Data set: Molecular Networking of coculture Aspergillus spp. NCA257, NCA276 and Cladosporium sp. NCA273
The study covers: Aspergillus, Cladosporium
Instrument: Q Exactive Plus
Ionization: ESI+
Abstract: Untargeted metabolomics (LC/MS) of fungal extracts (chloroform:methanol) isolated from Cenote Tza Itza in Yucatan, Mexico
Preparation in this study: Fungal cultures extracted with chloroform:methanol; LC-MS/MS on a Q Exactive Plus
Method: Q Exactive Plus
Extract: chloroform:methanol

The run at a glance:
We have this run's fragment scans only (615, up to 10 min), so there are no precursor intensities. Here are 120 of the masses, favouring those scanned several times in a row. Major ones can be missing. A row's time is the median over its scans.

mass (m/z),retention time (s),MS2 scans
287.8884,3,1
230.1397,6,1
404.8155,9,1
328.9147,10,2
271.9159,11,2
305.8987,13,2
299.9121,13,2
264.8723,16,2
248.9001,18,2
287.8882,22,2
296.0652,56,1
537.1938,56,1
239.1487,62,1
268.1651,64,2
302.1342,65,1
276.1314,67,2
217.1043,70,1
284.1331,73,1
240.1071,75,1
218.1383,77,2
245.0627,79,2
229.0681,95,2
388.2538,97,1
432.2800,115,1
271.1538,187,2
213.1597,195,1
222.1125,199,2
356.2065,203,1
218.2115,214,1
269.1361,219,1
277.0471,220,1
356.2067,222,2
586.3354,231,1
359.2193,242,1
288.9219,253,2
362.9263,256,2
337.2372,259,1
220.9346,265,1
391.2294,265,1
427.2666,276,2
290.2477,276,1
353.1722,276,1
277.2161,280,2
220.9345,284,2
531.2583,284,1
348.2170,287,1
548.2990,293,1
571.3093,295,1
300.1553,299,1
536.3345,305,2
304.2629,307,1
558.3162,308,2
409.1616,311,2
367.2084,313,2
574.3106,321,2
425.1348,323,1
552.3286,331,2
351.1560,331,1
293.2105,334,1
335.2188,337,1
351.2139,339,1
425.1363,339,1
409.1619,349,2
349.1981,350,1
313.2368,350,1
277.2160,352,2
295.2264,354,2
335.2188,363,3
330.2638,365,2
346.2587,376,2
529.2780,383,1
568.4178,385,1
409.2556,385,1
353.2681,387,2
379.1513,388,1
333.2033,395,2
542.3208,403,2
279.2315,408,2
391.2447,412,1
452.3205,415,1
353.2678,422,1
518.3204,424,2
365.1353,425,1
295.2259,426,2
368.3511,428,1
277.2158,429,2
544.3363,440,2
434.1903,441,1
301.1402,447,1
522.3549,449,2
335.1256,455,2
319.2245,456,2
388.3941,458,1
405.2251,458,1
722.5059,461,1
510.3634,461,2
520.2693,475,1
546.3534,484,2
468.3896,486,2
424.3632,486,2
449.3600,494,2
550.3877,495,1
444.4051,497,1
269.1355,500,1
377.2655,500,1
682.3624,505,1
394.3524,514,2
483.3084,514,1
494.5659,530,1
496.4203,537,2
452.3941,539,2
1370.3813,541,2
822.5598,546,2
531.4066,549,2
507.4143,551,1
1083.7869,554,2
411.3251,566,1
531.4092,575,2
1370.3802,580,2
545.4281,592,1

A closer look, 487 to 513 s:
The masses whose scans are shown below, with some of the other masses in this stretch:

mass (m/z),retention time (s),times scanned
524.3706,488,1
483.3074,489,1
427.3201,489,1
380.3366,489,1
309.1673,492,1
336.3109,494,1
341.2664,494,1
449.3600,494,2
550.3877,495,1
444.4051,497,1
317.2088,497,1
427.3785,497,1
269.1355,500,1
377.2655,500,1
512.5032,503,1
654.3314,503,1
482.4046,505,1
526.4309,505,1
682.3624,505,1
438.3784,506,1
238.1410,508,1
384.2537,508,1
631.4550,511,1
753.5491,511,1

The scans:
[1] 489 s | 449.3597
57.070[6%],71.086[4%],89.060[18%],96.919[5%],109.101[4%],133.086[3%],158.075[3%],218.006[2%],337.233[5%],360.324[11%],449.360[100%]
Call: Low-mass fragments fit 109.101 C8H13+, 89.060 C4H9O2+, 71.086 C5H11+, 57.070 C4H9+. Often a marker: 89.060 (polyethylene glycol unit); isomers are possible.

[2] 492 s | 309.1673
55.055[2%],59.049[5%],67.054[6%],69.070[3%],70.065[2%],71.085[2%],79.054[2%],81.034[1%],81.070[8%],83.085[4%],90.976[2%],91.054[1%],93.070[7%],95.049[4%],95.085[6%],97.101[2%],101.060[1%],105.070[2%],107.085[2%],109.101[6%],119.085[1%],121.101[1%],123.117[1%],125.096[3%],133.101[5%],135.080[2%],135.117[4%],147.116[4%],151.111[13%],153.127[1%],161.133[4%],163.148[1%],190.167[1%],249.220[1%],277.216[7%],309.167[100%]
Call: Low-mass fragments fit 109.101 C8H13+, 95.085 C7H11+, 93.070 C7H9+, 81.070 C6H9+, 67.054 C5H7+.

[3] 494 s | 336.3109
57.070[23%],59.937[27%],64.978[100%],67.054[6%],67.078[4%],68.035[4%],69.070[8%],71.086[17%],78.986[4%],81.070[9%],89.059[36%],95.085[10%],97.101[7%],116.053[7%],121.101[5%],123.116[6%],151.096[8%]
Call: Best ion formula, uncertain: C18H42NO4+. The call may need more than this one scan. Much of the strong signal is not assigned to this ion.

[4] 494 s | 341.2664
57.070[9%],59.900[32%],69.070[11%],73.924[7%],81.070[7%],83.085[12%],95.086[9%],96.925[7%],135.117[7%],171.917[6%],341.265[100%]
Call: Low-mass fragments fit 95.086 C7H11+, 83.085 C6H11+, 81.070 C6H9+, 69.070 C5H9+, 57.070 C4H9+.

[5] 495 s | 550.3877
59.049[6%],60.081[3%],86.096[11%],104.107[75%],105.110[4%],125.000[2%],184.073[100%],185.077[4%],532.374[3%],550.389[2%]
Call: Fragments: 184.073 C5H15NO4P+, 104.107 C5H14NO+, 86.096 C5H12N+. Fragments are those of a lysophosphatidylcholine. Mass fits LPC 20:1, C28H56NO7P, as [M+H]+. Double-bond position and branching are not determined.

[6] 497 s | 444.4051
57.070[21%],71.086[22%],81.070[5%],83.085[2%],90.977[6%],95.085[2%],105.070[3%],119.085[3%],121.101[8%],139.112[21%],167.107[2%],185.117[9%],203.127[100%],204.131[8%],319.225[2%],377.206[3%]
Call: Fragment formulas: 203.127 C10H19O4+, 71.086 C5H11+, 57.070 C4H9+. Likely formula C26H50O4 ([M+NH4]+, ion C26H54NO4+). Class: Fatty Acyls.
Ranked candidates for C26H50O4 [M+NH4]+:
  bis (2ethylhexyl) sebacate, CCCCC(CC)COC(=O)CCCCCCCCC(=O)OCC(CC)CCCC (0.07)
  Dioctyl sebacate, CCCCCCCCOC(=O)CCCCCCCCC(=O)OCCCCCCCC (0.07)
  bis(6-methylheptyl) decanedioate, CC(C)CCCCCOC(=O)CCCCCCCCC(=O)OCCCCCC(C)C (0.04)
  10-O-(2-ethylhexyl) 1-O-octyl decanedioate, CCCCCCCCOC(=O)CCCCCCCCC(=O)OCC(CC)CCCC (0.04)
  something else (0.78)

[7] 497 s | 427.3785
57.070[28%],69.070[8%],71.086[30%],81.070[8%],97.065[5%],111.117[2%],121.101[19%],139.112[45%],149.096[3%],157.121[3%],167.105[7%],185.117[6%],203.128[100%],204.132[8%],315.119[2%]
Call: Elutes with scan 6, and together they fit one molecule, C26H50O4, as [M+NH4]+ there and [M+H]+ here. So this ion is probably C26H51O4+.
Ranked candidates for C26H50O4 [M+H]+:
  bis (2ethylhexyl) sebacate, CCCCC(CC)COC(=O)CCCCCCCCC(=O)OCC(CC)CCCC (0.11)
  Dioctyl sebacate, CCCCCCCCOC(=O)CCCCCCCCC(=O)OCCCCCCCC (0.08)
  something else (0.81)

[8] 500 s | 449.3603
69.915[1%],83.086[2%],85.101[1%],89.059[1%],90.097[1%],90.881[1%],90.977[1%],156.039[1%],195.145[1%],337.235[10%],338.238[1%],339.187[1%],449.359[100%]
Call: Appears at about the same time as scan 6, and the two masses fit one molecule, C26H50O4, as [M+NH4]+ there and [M+Na]+ here. The ion is then C26H50NaO4+.

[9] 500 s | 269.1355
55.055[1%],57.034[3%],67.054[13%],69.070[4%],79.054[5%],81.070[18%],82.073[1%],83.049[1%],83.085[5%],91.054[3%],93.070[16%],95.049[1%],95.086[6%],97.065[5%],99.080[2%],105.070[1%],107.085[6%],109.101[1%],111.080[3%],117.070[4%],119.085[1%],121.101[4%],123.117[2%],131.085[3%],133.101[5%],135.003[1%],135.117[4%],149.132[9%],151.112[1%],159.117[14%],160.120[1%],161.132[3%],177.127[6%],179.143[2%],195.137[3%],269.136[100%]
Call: Candidate ion formulas, none certain: C18H21S+ 0.16. Low-mass fragments fit 159.117 C12H15+, 107.085 C8H11+, 93.070 C7H9+, 81.070 C6H9+, 67.054 C5H7+.

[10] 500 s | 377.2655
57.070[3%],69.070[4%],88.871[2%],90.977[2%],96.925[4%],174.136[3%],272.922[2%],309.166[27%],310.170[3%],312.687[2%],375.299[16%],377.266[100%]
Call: Low-mass fragments fit 69.070 C5H9+, 57.070 C4H9+.

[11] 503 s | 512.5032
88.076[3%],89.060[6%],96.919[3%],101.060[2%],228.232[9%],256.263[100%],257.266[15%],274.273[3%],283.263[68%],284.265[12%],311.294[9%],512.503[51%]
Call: Composition C32H66NO3+; not identified further. Class: Fatty Acyls.

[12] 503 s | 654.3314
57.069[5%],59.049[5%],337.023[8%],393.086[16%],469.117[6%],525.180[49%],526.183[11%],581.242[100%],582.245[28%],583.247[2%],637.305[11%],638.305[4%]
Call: Best ion formula, uncertain: C33H54NO8P2+. The call may need more than this one scan.
Ranked candidates for C33H50O8P2 [M+NH4]+:
  CC(C)(C)c1ccc(OP2(=O)OCC3(CO2)COP(=O)(Oc2ccc(C(C)(C)C)cc2C(C)(C)C)OC3)c(C(C)(C)C)c1 (0.34)
  something else (0.66)

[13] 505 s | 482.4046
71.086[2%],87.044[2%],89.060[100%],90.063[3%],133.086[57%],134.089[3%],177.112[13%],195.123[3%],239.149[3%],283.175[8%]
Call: Likely formula C25H52O7 ([M+NH4]+, ion C25H56NO7+). Class: Organooxygen compounds.
Ranked candidates for C25H52O7 [M+NH4]+:
  CCCCCCCCCCCCCOCCOCCOCCOCCOCCOCCO (0.27)
  CCCCCCCCCCCC(C)OCCOCCOCCOCCOCCOCCO (in silico) (0.08)
  something else (0.65)

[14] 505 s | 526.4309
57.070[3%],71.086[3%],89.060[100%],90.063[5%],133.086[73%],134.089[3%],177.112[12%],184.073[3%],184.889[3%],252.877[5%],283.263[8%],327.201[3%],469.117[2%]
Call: Likely formula C27H56O8 ([M+NH4]+, ion C27H60NO8+). Class: Organooxygen compounds.
Ranked candidates for C27H56O8 [M+NH4]+:
  CCCCCCCCCCCCCOCCOCCOCCOCCOCCOCCOCCO (0.18)
  CCCCCCCCCCCC(C)OCCOCCOCCOCCOCCOCCOCCO (in silico) (0.06)
  something else (0.76)

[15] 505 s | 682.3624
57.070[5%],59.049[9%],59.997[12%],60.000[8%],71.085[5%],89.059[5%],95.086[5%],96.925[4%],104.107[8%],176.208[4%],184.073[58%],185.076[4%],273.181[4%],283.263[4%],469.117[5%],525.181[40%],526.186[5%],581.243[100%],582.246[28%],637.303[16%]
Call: Mass differences fit C2H7N to 637.303. Low-mass fragments fit 104.107 C5H14NO+, 59.049 C3H7O+, 57.070 C4H9+.

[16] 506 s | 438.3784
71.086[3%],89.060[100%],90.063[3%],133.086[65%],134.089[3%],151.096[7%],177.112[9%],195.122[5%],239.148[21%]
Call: Likely formula C23H48O6 ([M+NH4]+, ion C23H52NO6+). Class: Organooxygen compounds.
Ranked candidates for C23H48O6 [M+NH4]+:
  2-[2-[2-[2-(2-tridecoxyethoxy)ethoxy]ethoxy]ethoxy]ethanol, CCCCCCCCCCCCCOCCOCCOCCOCCOCCO (0.13)
  CCCCCCCCCCCC(C)OCCOCCOCCOCCOCCO (in silico) (0.08)
  CCCCCCCC(CCCCC)OCCOCCOCCOCCOCCO (0.03)
  something else (0.76)

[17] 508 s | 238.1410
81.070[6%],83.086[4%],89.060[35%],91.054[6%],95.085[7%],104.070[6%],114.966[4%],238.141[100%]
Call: Candidate ion formulas, none certain: C11H21NNaO3+ 0.12. Low-mass fragments fit 104.070 C4H10NO2+, 95.085 C7H11+, 89.060 C4H9O2+, 83.086 C6H11+, 81.070 C6H9+. Often a marker: 89.060 (polyethylene glycol unit); isomers are possible.

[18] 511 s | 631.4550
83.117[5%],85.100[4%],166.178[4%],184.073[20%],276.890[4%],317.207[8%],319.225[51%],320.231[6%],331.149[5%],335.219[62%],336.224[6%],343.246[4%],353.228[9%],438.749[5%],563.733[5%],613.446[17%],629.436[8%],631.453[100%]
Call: Candidate ion formulas, none certain: C36H64NaO7+ 0.35. Mass differences fit H2O to 613.446. Low-mass fragments fit 85.100 C6H13+.

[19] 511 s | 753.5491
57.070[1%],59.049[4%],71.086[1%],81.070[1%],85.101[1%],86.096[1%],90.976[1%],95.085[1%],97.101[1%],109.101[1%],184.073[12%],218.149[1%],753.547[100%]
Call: Low-mass fragments fit 97.101 C7H13+, 86.096 C5H12N+, 85.101 C6H13+, 71.086 C5H11+, 59.049 C3H7O+.

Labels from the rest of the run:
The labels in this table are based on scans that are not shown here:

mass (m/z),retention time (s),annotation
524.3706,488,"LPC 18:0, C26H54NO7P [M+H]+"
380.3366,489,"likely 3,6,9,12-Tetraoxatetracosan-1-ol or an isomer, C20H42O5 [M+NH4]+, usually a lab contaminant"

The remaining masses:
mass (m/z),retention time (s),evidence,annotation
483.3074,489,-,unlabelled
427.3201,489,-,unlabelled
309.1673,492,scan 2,unlabelled
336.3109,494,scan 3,"tentatively C18H42NO4+ (the spectrum may be mixed), in a PEG-type series, so probably a contaminant"
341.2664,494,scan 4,unlabelled
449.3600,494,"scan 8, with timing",probably [M+Na]+ of the molecule that gives 427.3785 (C26H50O4)
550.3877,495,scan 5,"LPC 20:1, C28H56NO7P [M+H]+"
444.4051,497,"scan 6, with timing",probably [M+NH4]+ of the molecule that gives 427.3785 (C26H50O4)
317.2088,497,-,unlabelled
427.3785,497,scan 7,probably C26H50O4 [M+H]+
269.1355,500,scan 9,unlabelled
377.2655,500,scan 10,unlabelled
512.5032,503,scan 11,C32H66NO3+
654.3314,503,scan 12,tentatively C33H54NO8P2+
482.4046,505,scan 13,probably C25H52O7 [M+NH4]+
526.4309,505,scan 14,probably C27H56O8 [M+NH4]+
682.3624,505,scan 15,unlabelled
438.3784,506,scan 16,probably C23H48O6 [M+NH4]+
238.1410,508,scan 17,unlabelled
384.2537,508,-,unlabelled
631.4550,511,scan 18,unlabelled
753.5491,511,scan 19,unlabelled

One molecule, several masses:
- At 497 s, 3 masses probably come from one molecule, C26H50O4: 427.3785 [M+H]+, 449.3600 [M+Na]+ and 444.4051 [M+NH4]+.